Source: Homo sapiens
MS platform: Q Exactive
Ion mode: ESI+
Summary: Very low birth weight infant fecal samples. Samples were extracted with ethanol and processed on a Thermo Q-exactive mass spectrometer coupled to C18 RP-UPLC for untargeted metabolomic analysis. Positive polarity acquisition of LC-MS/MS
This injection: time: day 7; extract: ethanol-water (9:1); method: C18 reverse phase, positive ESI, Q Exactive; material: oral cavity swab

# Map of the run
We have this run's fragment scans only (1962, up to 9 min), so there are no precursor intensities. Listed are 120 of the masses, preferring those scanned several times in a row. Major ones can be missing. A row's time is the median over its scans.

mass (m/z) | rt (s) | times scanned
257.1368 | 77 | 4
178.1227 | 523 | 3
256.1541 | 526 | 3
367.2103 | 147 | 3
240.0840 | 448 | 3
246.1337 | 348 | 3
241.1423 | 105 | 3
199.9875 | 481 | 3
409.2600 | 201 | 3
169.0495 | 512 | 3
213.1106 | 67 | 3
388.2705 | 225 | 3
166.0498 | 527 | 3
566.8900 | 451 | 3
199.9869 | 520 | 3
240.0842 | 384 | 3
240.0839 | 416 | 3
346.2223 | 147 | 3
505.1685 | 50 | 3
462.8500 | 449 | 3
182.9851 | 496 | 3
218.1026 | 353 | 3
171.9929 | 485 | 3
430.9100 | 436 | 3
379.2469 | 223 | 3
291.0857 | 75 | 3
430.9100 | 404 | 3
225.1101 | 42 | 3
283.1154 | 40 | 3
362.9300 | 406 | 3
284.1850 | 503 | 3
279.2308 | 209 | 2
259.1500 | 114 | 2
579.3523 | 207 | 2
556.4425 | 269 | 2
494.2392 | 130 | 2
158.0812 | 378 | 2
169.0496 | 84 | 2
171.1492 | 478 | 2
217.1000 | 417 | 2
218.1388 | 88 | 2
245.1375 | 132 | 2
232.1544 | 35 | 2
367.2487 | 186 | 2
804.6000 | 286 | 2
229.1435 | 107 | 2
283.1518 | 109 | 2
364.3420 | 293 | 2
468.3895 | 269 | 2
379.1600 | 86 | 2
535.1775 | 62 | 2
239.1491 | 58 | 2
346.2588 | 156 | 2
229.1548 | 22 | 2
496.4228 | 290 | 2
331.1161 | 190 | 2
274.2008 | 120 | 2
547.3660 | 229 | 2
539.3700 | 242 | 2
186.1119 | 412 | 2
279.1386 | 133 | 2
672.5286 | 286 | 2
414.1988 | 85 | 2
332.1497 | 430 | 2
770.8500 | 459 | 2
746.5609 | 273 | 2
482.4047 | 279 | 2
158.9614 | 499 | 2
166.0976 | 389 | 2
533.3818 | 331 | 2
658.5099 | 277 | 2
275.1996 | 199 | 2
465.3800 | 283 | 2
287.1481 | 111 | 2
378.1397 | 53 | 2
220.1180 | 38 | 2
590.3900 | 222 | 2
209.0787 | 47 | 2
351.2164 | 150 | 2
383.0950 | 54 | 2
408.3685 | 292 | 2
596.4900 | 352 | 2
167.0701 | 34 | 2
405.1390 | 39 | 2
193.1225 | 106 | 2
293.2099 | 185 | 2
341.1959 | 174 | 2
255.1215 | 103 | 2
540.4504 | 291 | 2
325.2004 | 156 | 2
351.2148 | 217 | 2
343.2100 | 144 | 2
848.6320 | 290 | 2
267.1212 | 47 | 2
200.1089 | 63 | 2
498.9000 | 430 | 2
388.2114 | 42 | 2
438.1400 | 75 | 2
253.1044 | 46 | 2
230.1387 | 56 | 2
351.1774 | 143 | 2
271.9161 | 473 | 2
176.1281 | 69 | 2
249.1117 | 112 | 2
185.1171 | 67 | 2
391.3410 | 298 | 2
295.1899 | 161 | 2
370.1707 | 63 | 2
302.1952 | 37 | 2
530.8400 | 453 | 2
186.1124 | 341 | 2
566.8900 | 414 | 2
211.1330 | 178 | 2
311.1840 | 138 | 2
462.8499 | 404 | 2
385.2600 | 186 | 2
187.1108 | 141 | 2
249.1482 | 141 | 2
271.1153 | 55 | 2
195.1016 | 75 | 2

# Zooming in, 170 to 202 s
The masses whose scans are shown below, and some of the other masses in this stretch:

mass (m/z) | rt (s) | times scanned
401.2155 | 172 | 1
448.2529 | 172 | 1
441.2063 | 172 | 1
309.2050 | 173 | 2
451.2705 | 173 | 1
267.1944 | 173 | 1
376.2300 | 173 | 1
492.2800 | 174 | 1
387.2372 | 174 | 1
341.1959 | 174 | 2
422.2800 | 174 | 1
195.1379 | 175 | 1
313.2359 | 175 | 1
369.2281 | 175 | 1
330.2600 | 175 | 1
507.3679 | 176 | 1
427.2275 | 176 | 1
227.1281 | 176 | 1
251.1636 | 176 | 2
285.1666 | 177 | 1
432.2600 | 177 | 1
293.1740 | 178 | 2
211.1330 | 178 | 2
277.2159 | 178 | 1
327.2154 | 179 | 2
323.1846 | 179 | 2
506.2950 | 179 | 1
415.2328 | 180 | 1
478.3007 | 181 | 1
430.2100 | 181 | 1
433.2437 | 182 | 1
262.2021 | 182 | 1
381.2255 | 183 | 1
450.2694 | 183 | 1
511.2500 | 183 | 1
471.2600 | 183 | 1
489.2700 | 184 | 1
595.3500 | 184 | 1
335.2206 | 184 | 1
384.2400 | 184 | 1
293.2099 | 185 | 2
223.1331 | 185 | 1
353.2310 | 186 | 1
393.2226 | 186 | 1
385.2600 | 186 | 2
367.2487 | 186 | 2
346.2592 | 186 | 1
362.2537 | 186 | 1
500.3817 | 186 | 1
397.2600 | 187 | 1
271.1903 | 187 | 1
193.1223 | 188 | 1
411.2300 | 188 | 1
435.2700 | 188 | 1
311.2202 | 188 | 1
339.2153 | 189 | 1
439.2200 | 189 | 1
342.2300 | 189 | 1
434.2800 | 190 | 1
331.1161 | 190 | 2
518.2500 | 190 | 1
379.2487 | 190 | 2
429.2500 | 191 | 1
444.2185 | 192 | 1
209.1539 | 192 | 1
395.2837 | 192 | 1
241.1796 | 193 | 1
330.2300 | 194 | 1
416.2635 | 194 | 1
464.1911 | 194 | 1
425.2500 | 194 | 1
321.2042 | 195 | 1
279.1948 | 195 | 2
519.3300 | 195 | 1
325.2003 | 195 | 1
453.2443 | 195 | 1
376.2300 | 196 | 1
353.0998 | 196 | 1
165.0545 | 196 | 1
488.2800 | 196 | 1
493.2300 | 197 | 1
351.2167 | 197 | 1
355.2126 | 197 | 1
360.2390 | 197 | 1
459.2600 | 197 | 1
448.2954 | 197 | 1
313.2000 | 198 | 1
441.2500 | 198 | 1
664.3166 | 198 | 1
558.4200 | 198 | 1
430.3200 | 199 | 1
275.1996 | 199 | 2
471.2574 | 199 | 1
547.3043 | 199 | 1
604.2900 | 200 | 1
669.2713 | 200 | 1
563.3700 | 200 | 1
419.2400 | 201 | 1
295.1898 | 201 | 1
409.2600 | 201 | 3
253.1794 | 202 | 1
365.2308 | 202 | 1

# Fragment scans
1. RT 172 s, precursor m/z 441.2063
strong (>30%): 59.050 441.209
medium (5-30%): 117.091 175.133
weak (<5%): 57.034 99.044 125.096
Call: Likely formula C20H34O9 ([M+Na]+, ion C20H34NaO9+). (p = 0.97).
Peaks: m/z 57.034 C3H5O+ | m/z 59.050 C3H7O+ | m/z 99.044 C5H7O2+ | m/z 117.091 C6H13O2+ | m/z 175.133 C9H19O3+ | m/z 441.209 C20H34NaO9+ precursor

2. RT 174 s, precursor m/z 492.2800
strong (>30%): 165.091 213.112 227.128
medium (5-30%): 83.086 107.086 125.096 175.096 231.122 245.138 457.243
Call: Likely formula C23H38O10 ([M+NH4]+, ion C23H42NO10+). (p = 0.91).
Peaks: m/z 83.086 C6H11+ | m/z 107.086 C8H11+ | m/z 165.091 C10H13O2+ | m/z 175.096 C8H15O4+ | m/z 213.112 C11H17O4+ | m/z 227.128 C12H19O4+ | m/z 231.122 C11H19O5+ | m/z 245.138 C12H21O5+ | m/z 457.243 C23H37O9+ loss of H2O + NH3

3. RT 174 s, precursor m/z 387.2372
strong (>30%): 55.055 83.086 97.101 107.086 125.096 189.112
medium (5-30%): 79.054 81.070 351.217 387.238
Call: The ion is C20H35O7+. (p = 1.00).
Peaks: m/z 55.055 C4H7+ | m/z 79.054 C6H7+ | m/z 81.070 C6H9+ | m/z 83.086 C6H11+ | m/z 97.101 C7H13+ | m/z 107.086 C8H11+ | m/z 189.112 C9H17O4+ loss of C11H18O3 | m/z 351.217 C20H31O5+ loss of 2 H2O | m/z 387.238 C20H35O7+ precursor

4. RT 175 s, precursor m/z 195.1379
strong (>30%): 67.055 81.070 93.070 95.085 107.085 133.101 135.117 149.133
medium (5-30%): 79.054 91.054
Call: The ion is C12H19O2+. (p = 1.00).
Peaks: m/z 67.055 C5H7+ loss of C7H12O2 | m/z 79.054 C6H7+ loss of C6H12O2 | m/z 81.070 C6H9+ loss of C6H10O2 | m/z 91.054 C7H7+ loss of C5H12O2 | m/z 93.070 C7H9+ loss of C5H10O2 | m/z 95.085 C7H11+ loss of C5H8O2 | m/z 107.085 C8H11+ loss of C4H8O2 | m/z 135.117 C10H15+ loss of C2H4O2 | m/z 149.133 C11H17+ loss of CH2O2

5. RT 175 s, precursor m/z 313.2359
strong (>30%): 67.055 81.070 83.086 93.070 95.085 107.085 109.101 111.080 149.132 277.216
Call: The ion is C18H33O4+. (p = 1.00).
Peaks: m/z 67.055 C5H7+ | m/z 81.070 C6H9+ | m/z 83.086 C6H11+ | m/z 93.070 C7H9+ | m/z 95.085 C7H11+ | m/z 107.085 C8H11+ | m/z 109.101 C8H13+ | m/z 111.080 C7H11O+ | m/z 149.132 C11H17+ loss of C7H16O4 | m/z 277.216 C18H29O2+ loss of 2 H2O

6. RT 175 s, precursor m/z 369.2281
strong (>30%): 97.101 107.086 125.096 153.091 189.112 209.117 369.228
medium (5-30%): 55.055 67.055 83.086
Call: The ion is C20H33O6+. (p = 1.00).
Peaks: m/z 55.055 C4H7+ | m/z 67.055 C5H7+ | m/z 83.086 C6H11+ | m/z 97.101 C7H13+ | m/z 107.086 C8H11+ | m/z 153.091 C9H13O2+ | m/z 189.112 C9H17O4+ loss of C11H16O2 | m/z 209.117 C12H17O3+ loss of C8H16O3 | m/z 369.228 C20H33O6+ precursor

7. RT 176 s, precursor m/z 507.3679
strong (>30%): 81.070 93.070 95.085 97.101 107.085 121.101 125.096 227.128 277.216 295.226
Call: The ion is C30H51O6+. (p = 0.98).
Peaks: m/z 81.070 C6H9+ | m/z 93.070 C7H9+ | m/z 95.085 C7H11+ | m/z 97.101 C7H13+ | m/z 107.085 C8H11+ | m/z 227.128 C12H19O4+ | m/z 277.216 C18H29O2+ | m/z 295.226 C18H31O3+

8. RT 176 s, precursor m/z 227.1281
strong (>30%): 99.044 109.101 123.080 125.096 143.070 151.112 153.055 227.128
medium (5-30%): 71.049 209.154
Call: Likely formula C12H18O4 ([M+H]+, ion C12H19O4+). (p = 0.97).
Peaks: m/z 71.049 C4H7O+ loss of C8H12O3 | m/z 99.044 C5H7O2+ loss of C7H12O2 | m/z 109.101 C8H13+ loss of C4H6O4 | m/z 143.070 C7H11O3+ loss of C5H8O | m/z 151.112 C10H15O+ loss of C2H4O3 | m/z 153.055 C8H9O3+ loss of C4H10O | m/z 227.128 C12H19O4+ precursor

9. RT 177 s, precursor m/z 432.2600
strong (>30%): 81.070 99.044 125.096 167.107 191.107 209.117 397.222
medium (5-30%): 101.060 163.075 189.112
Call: Likely formula C21H34O8 ([M+NH4]+, ion C21H38NO8+). (p = 0.98).
Peaks: m/z 81.070 C6H9+ | m/z 99.044 C5H7O2+ | m/z 101.060 C5H9O2+ | m/z 163.075 C10H11O2+ | m/z 167.107 C10H15O2+ | m/z 189.112 C9H17O4+ | m/z 191.107 C12H15O2+ | m/z 209.117 C12H17O3+ | m/z 397.222 C21H33O7+ loss of H2O + NH3

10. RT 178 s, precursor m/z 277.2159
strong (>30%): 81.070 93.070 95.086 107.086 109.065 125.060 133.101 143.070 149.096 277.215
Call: The ion is C18H29O2+. (p = 1.00).
Peaks: m/z 81.070 C6H9+ loss of C12H20O2 | m/z 93.070 C7H9+ loss of C11H20O2 | m/z 95.086 C7H11+ loss of C11H18O2 | m/z 107.086 C8H11+ loss of C10H18O2 | m/z 109.065 C7H9O+ loss of C11H20O | m/z 125.060 C7H9O2+ loss of C11H20 | m/z 149.096 C10H13O+ loss of C8H16O | m/z 277.215 C18H29O2+ precursor

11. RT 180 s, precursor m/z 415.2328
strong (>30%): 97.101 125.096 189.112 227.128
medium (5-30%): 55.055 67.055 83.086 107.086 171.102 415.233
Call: Elutes with scan 9, and together they fit one molecule, C21H34O8, as [M+NH4]+ there and [M+H]+ here. So this ion is probably C21H35O8+.
Peaks: m/z 55.055 C4H7+ | m/z 67.055 C5H7+ | m/z 83.086 C6H11+ | m/z 97.101 C7H13+ | m/z 107.086 C8H11+ | m/z 171.102 C9H15O3+ | m/z 189.112 C9H17O4+ | m/z 227.128 C12H19O4+ loss of C9H16O4 | m/z 415.233 C21H35O8+ precursor

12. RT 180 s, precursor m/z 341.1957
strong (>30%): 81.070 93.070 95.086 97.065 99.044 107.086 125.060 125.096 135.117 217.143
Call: The ion is C18H29O6+. (p = 0.96).
Peaks: m/z 81.070 C6H9+ | m/z 93.070 C7H9+ | m/z 95.086 C7H11+ | m/z 97.065 C6H9O+ | m/z 99.044 C5H7O2+ | m/z 107.086 C8H11+ | m/z 125.060 C7H9O2+ | m/z 135.117 C10H15+ | m/z 217.143 C11H21O4+ loss of C7H8O2

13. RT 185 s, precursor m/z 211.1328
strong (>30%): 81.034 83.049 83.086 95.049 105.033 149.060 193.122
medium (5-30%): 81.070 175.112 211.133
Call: The ion is C12H19O3+. (p = 1.00).
Peaks: m/z 81.034 C5H5O+ loss of C7H14O2 | m/z 81.070 C6H9+ loss of C6H10O3 | m/z 83.049 C5H7O+ loss of C7H12O2 | m/z 83.086 C6H11+ loss of C6H8O3 | m/z 95.049 C6H7O+ loss of C6H12O2 | m/z 105.033 C7H5O+ | m/z 149.060 C9H9O2+ | m/z 175.112 C12H15O+ loss of 2 H2O | m/z 193.122 C12H17O2+ loss of H2O | m/z 211.133 C12H19O3+ precursor

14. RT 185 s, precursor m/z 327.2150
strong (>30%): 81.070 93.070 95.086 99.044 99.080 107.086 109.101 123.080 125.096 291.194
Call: Likely formula C18H30O5 ([M+H]+, ion C18H31O5+). (p = 0.93).
Peaks: m/z 81.070 C6H9+ | m/z 93.070 C7H9+ | m/z 95.086 C7H11+ | m/z 99.044 C5H7O2+ | m/z 99.080 C6H11O+ | m/z 107.086 C8H11+ | m/z 109.101 C8H13+ | m/z 291.194 C18H27O3+ loss of 2 H2O

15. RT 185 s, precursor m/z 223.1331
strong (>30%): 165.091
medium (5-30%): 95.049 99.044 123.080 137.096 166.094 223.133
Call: Likely formula C13H18O3 ([M+H]+, ion C13H19O3+). (p = 0.91).
Chance of each structure for C13H18O3 [M+H]+: 2,5,7,8-tetramethyl-3,4-dihydrochromene-2,6-diol, Cc1c(C)c2c(c(C)c1O)CCC(C)(O)O2 0.10 | not listed 0.90
Peaks: m/z 95.049 C6H7O+ loss of C7H12O2 | m/z 99.044 C5H7O2+ loss of C8H12O | m/z 137.096 C9H13O+ loss of C4H6O2 | m/z 165.091 C10H13O2+ loss of C3H6O | m/z 223.133 C13H19O3+ precursor

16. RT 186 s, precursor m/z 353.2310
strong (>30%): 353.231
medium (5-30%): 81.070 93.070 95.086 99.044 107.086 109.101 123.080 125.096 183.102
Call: Tentative composition C20H33O5+. (p = 0.74).
Peaks: m/z 81.070 C6H9+ | m/z 93.070 C7H9+ | m/z 95.086 C7H11+ | m/z 99.044 C5H7O2+ | m/z 107.086 C8H11+ | m/z 109.101 C8H13+ | m/z 183.102 C10H15O3+ loss of C10H18O2 | m/z 353.231 C20H33O5+ precursor

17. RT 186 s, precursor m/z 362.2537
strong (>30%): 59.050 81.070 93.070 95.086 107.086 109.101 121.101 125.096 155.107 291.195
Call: Likely formula C18H32O6 ([M+NH4]+, ion C18H36NO6+). (p = 0.98).
Peaks: m/z 59.050 C3H7O+ | m/z 81.070 C6H9+ | m/z 93.070 C7H9+ | m/z 95.086 C7H11+ | m/z 107.086 C8H11+ | m/z 109.101 C8H13+ | m/z 155.107 C9H15O2+ | m/z 291.195 C18H27O3+

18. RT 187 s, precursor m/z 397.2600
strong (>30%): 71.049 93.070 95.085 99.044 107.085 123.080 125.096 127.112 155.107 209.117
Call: The ion is C22H37O6+. This ion alone may not settle the call. (p = 0.95).
Peaks: m/z 71.049 C4H7O+ | m/z 93.070 C7H9+ | m/z 95.085 C7H11+ | m/z 99.044 C5H7O2+ | m/z 107.085 C8H11+ | m/z 127.112 C8H15O+ | m/z 155.107 C9H15O2+ | m/z 209.117 C12H17O3+ loss of C10H20O3

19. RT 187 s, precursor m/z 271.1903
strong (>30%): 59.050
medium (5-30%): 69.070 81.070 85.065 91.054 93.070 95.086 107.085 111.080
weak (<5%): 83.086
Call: Likely formula C15H26O4 ([M+H]+, ion C15H27O4+). (p = 0.92).
Peaks: m/z 59.050 C3H7O+ | m/z 69.070 C5H9+ | m/z 81.070 C6H9+ loss of C9H18O4 | m/z 83.086 C6H11+ loss of C9H16O4 | m/z 85.065 C5H9O+ loss of C10H18O3 | m/z 91.054 C7H7+ | m/z 93.070 C7H9+ loss of C8H18O4 | m/z 95.086 C7H11+ loss of C8H16O4 | m/z 107.085 C8H11+ loss of C7H16O4 | m/z 111.080 C7H11O+ loss of C8H16O3

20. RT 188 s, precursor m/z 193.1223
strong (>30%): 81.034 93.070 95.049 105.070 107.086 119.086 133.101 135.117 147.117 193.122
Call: The ion is C12H17O2+. (p = 1.00).
Peaks: m/z 81.034 C5H5O+ loss of C7H12O | m/z 93.070 C7H9+ loss of C5H8O2 | m/z 95.049 C6H7O+ loss of C6H10O | m/z 105.070 C8H9+ loss of C4H8O2 | m/z 107.086 C8H11+ loss of C4H6O2 | m/z 119.086 C9H11+ loss of C3H6O2 | m/z 135.117 C10H15+ loss of C2H2O2 | m/z 147.117 C11H15+ loss of CH2O2 | m/z 193.122 C12H17O2+ precursor

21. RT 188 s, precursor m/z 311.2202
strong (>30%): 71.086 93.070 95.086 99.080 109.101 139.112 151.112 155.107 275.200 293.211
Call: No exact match. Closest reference: 8-hydroxy-8-(3-octyloxiran-2-yl)octanoic acid, CCCCCCCCC1OC1C(O)CCCCCCC(=O)O ([M+H-H2O]+ 297.2424), shifted by +13.9793 (+O -H2). Ion formula C18H31O4+. The link is tentative.
Peaks: m/z 71.086 C5H11+ | m/z 93.070 C7H9+ | m/z 95.086 C7H11+ | m/z 99.080 C6H11O+ | m/z 109.101 C8H13+ | m/z 151.112 C10H15O+ loss of C8H16O3 | m/z 155.107 C9H15O2+ loss of C9H16O2 | m/z 275.200 C18H27O2+ loss of 2 H2O | m/z 293.211 C18H29O3+ loss of H2O

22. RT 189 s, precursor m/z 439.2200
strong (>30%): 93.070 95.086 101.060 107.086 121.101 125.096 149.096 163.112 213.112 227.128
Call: Small ions: 107.086 C8H11+, 95.086 C7H11+, 93.070 C7H9+. Formula candidates: C19H35O11+ 0.15.

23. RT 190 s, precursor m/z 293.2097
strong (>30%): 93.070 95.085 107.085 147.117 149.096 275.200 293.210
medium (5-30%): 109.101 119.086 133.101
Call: The ion is C18H29O3+. (p = 1.00). Class: Fatty Acyls.
Peaks: m/z 93.070 C7H9+ | m/z 95.085 C7H11+ loss of C11H18O3 | m/z 107.085 C8H11+ loss of C10H18O3 | m/z 109.101 C8H13+ loss of C10H16O3 | m/z 119.086 C9H11+ loss of C9H18O3 | m/z 147.117 C11H15+ loss of C7H14O3 | m/z 149.096 C10H13O+ loss of C8H16O2 | m/z 275.200 C18H27O2+ loss of H2O | m/z 293.210 C18H29O3+ precursor

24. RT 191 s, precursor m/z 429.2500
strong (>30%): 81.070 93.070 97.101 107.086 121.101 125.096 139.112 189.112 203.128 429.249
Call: The ion is C22H37O8+. (p = 0.98).
Peaks: m/z 81.070 C6H9+ | m/z 93.070 C7H9+ | m/z 97.101 C7H13+ | m/z 107.086 C8H11+ | m/z 139.112 C9H15O+ | m/z 189.112 C9H17O4+ | m/z 203.128 C10H19O4+ | m/z 429.249 C22H37O8+ precursor

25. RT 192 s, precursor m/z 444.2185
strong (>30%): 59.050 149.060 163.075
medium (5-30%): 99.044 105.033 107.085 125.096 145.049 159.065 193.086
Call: Likely formula C21H30O9 ([M+NH4]+, ion C21H34NO9+). (p = 0.92).
Peaks: m/z 59.050 C3H7O+ | m/z 99.044 C5H7O2+ | m/z 105.033 C7H5O+ | m/z 107.085 C8H11+ | m/z 145.049 C6H9O4+ | m/z 149.060 C9H9O2+ | m/z 159.065 C7H11O4+ | m/z 163.075 C10H11O2+ | m/z 193.086 C11H13O3+

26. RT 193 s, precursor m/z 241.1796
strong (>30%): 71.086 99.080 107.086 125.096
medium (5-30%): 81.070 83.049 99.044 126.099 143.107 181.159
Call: Likely formula C14H24O3 ([M+H]+, ion C14H25O3+). (p = 0.81).
Peaks: m/z 71.086 C5H11+ loss of C9H14O3 | m/z 81.070 C6H9+ loss of C8H16O3 | m/z 83.049 C5H7O+ loss of C9H18O2 | m/z 99.044 C5H7O2+ loss of C9H18O | m/z 99.080 C6H11O+ loss of C8H14O2 | m/z 107.086 C8H11+ loss of C6H14O3 | m/z 143.107 C8H15O2+ loss of C6H10O | m/z 181.159 C12H21O+ loss of C2H4O2

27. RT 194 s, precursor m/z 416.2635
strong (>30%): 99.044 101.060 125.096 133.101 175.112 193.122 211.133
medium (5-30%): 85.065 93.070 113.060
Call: Likely formula C21H34O7 ([M+NH4]+, ion C21H38NO7+). (p = 0.97).
Peaks: m/z 85.065 C5H9O+ | m/z 93.070 C7H9+ | m/z 99.044 C5H7O2+ | m/z 101.060 C5H9O2+ | m/z 113.060 C6H9O2+ | m/z 175.112 C12H15O+ | m/z 193.122 C12H17O2+ | m/z 211.133 C12H19O3+

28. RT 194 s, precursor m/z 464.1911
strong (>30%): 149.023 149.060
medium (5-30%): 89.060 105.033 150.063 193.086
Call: Likely formula C23H26O9 ([M+NH4]+, ion C23H30NO9+). (p = 0.99). Class: Benzene and substituted derivatives.
Chance of each structure for C23H26O9 [M+NH4]+: O=C(OCCOCCOC(=O)c1ccccc1C(=O)OCCOCCO)c1ccccc1 (in silico) 0.23 | not listed 0.77
Peaks: m/z 89.060 C4H9O2+ | m/z 105.033 C7H5O+ | m/z 149.023 C8H5O3+ | m/z 149.060 C9H9O2+ | m/z 193.086 C11H13O3+

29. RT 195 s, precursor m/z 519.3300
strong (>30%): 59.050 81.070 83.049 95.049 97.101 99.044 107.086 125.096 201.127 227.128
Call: Tentative composition C25H47N2O9+. This ion alone may not settle the call. (p = 0.54).
Peaks: m/z 59.050 C3H7O+ | m/z 81.070 C6H9+ | m/z 83.049 C5H7O+ | m/z 95.049 C6H7O+ | m/z 97.101 C7H13+ | m/z 99.044 C5H7O2+ | m/z 107.086 C8H11+ | m/z 201.127 C14H17O+ | m/z 227.128 C12H19O4+

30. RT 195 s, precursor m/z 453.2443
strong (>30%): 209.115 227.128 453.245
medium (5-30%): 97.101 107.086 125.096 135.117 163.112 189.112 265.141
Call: Tentative composition C22H38NaO8+. This ion alone may not settle the call. (p = 0.82).
Peaks: m/z 97.101 C7H13+ | m/z 107.086 C8H11+ | m/z 135.117 C10H15+ | m/z 163.112 C11H15O+ | m/z 189.112 C9H17O4+ | m/z 209.115 C10H18NaO3+ | m/z 227.128 C12H19O4+ | m/z 265.141 C13H22NaO4+ loss of C9H16O4 | m/z 453.245 C22H38NaO8+ precursor

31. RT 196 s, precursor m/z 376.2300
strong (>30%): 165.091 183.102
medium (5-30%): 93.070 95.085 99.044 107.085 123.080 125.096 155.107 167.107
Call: Small ions: 107.085 C8H11+, 95.085 C7H11+, 93.070 C7H9+.

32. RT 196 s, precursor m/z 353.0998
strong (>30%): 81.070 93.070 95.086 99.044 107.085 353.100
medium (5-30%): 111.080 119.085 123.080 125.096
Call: Tentative composition C18H18NaO6+. This scan alone may not settle the call. (p = 0.73).
Peaks: m/z 81.070 C6H9+ | m/z 93.070 C7H9+ | m/z 95.086 C7H11+ | m/z 99.044 C5H7O2+ | m/z 107.085 C8H11+ | m/z 111.080 C7H11O+ | m/z 119.085 C9H11+ | m/z 353.100 C18H18NaO6+ precursor

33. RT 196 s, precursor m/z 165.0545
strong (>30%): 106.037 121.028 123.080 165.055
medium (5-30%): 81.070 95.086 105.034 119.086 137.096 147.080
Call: The ion is C9H9O3+.

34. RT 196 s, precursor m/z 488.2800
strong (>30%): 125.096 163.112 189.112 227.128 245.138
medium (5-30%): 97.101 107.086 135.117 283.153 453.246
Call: Small ions: 135.117 C10H15+, 107.086 C8H11+, 97.101 C7H13+.

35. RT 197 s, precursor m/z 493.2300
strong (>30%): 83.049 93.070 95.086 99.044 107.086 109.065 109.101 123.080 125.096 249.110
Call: Small ions: 109.101 C8H13+, 107.086 C8H11+, 95.086 C7H11+, 93.070 C7H9+.

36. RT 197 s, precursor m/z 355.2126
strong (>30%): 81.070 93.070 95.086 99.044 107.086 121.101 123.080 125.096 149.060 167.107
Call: Likely formula C19H30O6 ([M+H]+, ion C19H31O6+). (p = 0.84).
Peaks: m/z 81.070 C6H9+ | m/z 93.070 C7H9+ | m/z 95.086 C7H11+ | m/z 99.044 C5H7O2+ | m/z 107.086 C8H11+ | m/z 149.060 C9H9O2+ | m/z 167.107 C10H15O2+ loss of C9H16O4

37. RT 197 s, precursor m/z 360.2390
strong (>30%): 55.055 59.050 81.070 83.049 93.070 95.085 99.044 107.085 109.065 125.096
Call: Likely formula C18H30O6 ([M+NH4]+, ion C18H34NO6+). (p = 0.96).
Peaks: m/z 55.055 C4H7+ | m/z 59.050 C3H7O+ | m/z 81.070 C6H9+ | m/z 83.049 C5H7O+ | m/z 93.070 C7H9+ | m/z 95.085 C7H11+ | m/z 99.044 C5H7O2+ | m/z 107.085 C8H11+ | m/z 109.065 C7H9O+

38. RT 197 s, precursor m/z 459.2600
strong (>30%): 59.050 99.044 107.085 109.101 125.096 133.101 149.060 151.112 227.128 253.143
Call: The ion is C23H39O9+. (p = 0.96).
Peaks: m/z 59.050 C3H7O+ | m/z 99.044 C5H7O2+ | m/z 107.085 C8H11+ | m/z 109.101 C8H13+ | m/z 149.060 C9H9O2+ | m/z 151.112 C10H15O+ | m/z 227.128 C12H19O4+ | m/z 253.143 C14H21O4+

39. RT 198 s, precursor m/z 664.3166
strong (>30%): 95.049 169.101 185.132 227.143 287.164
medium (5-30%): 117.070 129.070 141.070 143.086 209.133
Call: Likely formula C30H46O15 ([M+NH4]+, ion C30H50NO15+). (p = 0.92).
Peaks: m/z 95.049 C6H7O+ | m/z 117.070 C9H9+ | m/z 129.070 C10H9+ | m/z 141.070 C11H9+ | m/z 143.086 C11H11+ | m/z 169.101 C13H13+ | m/z 185.132 C14H17+ | m/z 209.133 C16H17+ | m/z 227.143 C16H19O+ | m/z 287.164 C18H23O3+

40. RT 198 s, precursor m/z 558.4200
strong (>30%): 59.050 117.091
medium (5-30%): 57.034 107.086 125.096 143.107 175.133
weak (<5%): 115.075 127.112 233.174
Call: [M+NH4]+ of C27H56O10: PPG (9), CC(O)COC(C)COC(C)COC(C)COC(C)COC(C)COC(C)COC(C)COC(C)CO. (p = 0.91). Class: Organooxygen compounds.
Chance of each structure for C27H56O10 [M+NH4]+: PPG (9), CC(O)COC(C)COC(C)COC(C)COC(C)COC(C)COC(C)COC(C)COC(C)CO 0.91 | not listed 0.09
Peaks: m/z 57.034 C3H5O+ | m/z 59.050 C3H7O+ | m/z 107.086 C8H11+ | m/z 115.075 C6H11O2+ | m/z 117.091 C6H13O2+ | m/z 127.112 C8H15O+ | m/z 143.107 C8H15O2+ | m/z 175.133 C9H19O3+ | m/z 233.174 C12H25O4+

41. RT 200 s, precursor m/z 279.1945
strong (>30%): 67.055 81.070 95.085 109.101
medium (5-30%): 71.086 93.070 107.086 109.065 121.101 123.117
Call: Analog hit: FA 17:2;O | [M+H-H2O]+ | delta +13.9793 | +O -H2. That gives C17H27O3+. Probably CH2 oxidized to a carbonyl; the site is not known. The link is tentative.
Peaks: m/z 67.055 C5H7+ | m/z 71.086 C5H11+ | m/z 81.070 C6H9+ loss of C11H18O3 | m/z 93.070 C7H9+ loss of C10H18O3 | m/z 95.085 C7H11+ loss of C10H16O3 | m/z 107.086 C8H11+ loss of C9H16O3 | m/z 109.065 C7H9O+ loss of C10H18O2 | m/z 109.101 C8H13+ loss of C9H14O3 | m/z 123.117 C9H15+ loss of C8H12O3

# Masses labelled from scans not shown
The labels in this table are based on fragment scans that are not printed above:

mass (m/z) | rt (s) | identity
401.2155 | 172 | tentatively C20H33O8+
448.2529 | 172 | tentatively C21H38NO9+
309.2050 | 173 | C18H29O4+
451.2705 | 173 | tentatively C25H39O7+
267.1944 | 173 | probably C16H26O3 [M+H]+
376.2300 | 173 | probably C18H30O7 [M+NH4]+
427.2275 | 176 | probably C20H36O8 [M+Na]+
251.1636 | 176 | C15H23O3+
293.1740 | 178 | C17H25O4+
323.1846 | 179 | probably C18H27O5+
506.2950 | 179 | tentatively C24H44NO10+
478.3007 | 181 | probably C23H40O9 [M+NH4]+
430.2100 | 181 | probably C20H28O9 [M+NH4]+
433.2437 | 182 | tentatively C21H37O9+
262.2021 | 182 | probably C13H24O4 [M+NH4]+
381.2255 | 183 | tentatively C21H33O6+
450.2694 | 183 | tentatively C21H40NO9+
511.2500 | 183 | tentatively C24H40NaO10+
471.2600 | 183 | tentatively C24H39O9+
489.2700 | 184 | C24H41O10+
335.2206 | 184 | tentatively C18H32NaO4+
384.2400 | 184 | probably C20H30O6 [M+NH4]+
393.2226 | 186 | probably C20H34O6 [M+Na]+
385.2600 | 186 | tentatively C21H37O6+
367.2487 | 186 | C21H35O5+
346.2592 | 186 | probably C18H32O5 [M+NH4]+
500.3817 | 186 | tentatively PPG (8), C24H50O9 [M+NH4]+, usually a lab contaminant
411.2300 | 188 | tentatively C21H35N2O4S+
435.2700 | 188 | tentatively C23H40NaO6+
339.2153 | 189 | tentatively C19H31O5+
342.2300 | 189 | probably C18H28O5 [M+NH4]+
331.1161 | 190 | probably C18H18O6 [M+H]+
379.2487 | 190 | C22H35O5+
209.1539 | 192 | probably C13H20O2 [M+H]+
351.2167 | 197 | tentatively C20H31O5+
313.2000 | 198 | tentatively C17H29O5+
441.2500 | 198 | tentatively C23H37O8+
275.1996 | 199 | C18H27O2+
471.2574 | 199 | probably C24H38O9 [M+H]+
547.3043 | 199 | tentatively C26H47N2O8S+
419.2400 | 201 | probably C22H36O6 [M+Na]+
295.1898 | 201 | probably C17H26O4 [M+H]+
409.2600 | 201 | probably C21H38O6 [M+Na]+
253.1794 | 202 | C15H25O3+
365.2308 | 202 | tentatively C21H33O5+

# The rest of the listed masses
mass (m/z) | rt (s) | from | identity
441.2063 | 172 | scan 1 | probably C20H34O9 [M+Na]+
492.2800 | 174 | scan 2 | probably C23H38O10 [M+NH4]+
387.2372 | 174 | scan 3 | C20H35O7+
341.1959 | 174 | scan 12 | C18H29O6+
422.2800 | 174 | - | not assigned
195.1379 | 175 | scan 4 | C12H19O2+
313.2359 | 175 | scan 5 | C18H33O4+
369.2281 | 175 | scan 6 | C20H33O6+
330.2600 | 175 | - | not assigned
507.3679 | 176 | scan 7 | C30H51O6+
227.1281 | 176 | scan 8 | probably C12H18O4 [M+H]+
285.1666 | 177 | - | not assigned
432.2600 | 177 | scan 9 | probably C21H34O8 [M+NH4]+
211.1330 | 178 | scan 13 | C12H19O3+
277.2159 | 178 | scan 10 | C18H29O2+
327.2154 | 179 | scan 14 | probably C18H30O5 [M+H]+
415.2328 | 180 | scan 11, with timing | probably [M+H]+ of the molecule that gives 432.2600 (C21H34O8)
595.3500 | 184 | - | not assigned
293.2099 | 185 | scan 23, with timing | probably [M+H-2H2O]+ of the molecule that gives 346.2592 (C18H32O5)
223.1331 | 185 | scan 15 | probably C13H18O3 [M+H]+
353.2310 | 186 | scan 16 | tentatively C20H33O5+
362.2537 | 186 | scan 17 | probably C18H32O6 [M+NH4]+
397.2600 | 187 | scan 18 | probably C22H37O6+
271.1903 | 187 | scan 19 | probably C15H26O4 [M+H]+
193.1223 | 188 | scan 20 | C12H17O2+
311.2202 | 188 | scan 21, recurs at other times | C18H31O4+ (perhaps background, or a peak's tail)
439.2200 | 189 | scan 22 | not assigned
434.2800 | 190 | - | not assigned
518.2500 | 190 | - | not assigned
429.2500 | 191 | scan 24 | C22H37O8+
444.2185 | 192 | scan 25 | probably C21H30O9 [M+NH4]+
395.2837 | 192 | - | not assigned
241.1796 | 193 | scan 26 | probably C14H24O3 [M+H]+
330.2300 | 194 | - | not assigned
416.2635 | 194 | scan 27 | probably C21H34O7 [M+NH4]+
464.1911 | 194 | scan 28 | probably C23H26O9 [M+NH4]+
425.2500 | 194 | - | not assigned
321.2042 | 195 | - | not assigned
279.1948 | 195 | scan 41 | C17H27O3+
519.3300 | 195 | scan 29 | tentatively C25H47N2O9+
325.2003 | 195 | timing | probably [M+H-H2O]+ of the molecule that gives 360.2390 (C18H30O6)
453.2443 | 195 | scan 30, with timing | tentatively C22H38NaO8+, though it may just be [M+H-H2O]+ of the molecule that gives 471.2574 (C24H38O9)
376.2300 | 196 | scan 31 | not assigned
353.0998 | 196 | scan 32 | tentatively C18H18NaO6+
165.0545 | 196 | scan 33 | probably C9H9O3+
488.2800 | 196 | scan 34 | not assigned
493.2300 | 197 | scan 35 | not assigned
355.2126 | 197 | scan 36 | probably C19H30O6 [M+H]+
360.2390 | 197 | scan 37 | probably C18H30O6 [M+NH4]+
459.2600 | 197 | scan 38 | C23H39O9+
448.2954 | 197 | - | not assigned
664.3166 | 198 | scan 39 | probably C30H46O15 [M+NH4]+
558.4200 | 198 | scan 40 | PPG (9), C27H56O10 [M+NH4]+, usually a lab contaminant
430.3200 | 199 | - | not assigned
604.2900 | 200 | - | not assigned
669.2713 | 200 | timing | probably [M+Na]+ of the molecule that gives 664.3166 (C30H46O15)
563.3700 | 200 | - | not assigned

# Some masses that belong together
- At 177 s, 2 masses probably come from one molecule, C21H34O8: 432.2600 [M+NH4]+ and 415.2328 [M+H]+.
- At 186 s, 2 masses probably come from one molecule, C18H32O5: 346.2592 [M+NH4]+ and 293.2099 [M+H-2H2O]+.
- At 197 s, 2 masses probably come from one molecule, C18H30O6: 360.2390 [M+NH4]+ and 325.2003 [M+H-H2O]+.
- At 198 s, 2 masses probably come from one molecule, C30H46O15: 664.3166 [M+NH4]+ and 669.2713 [M+Na]+.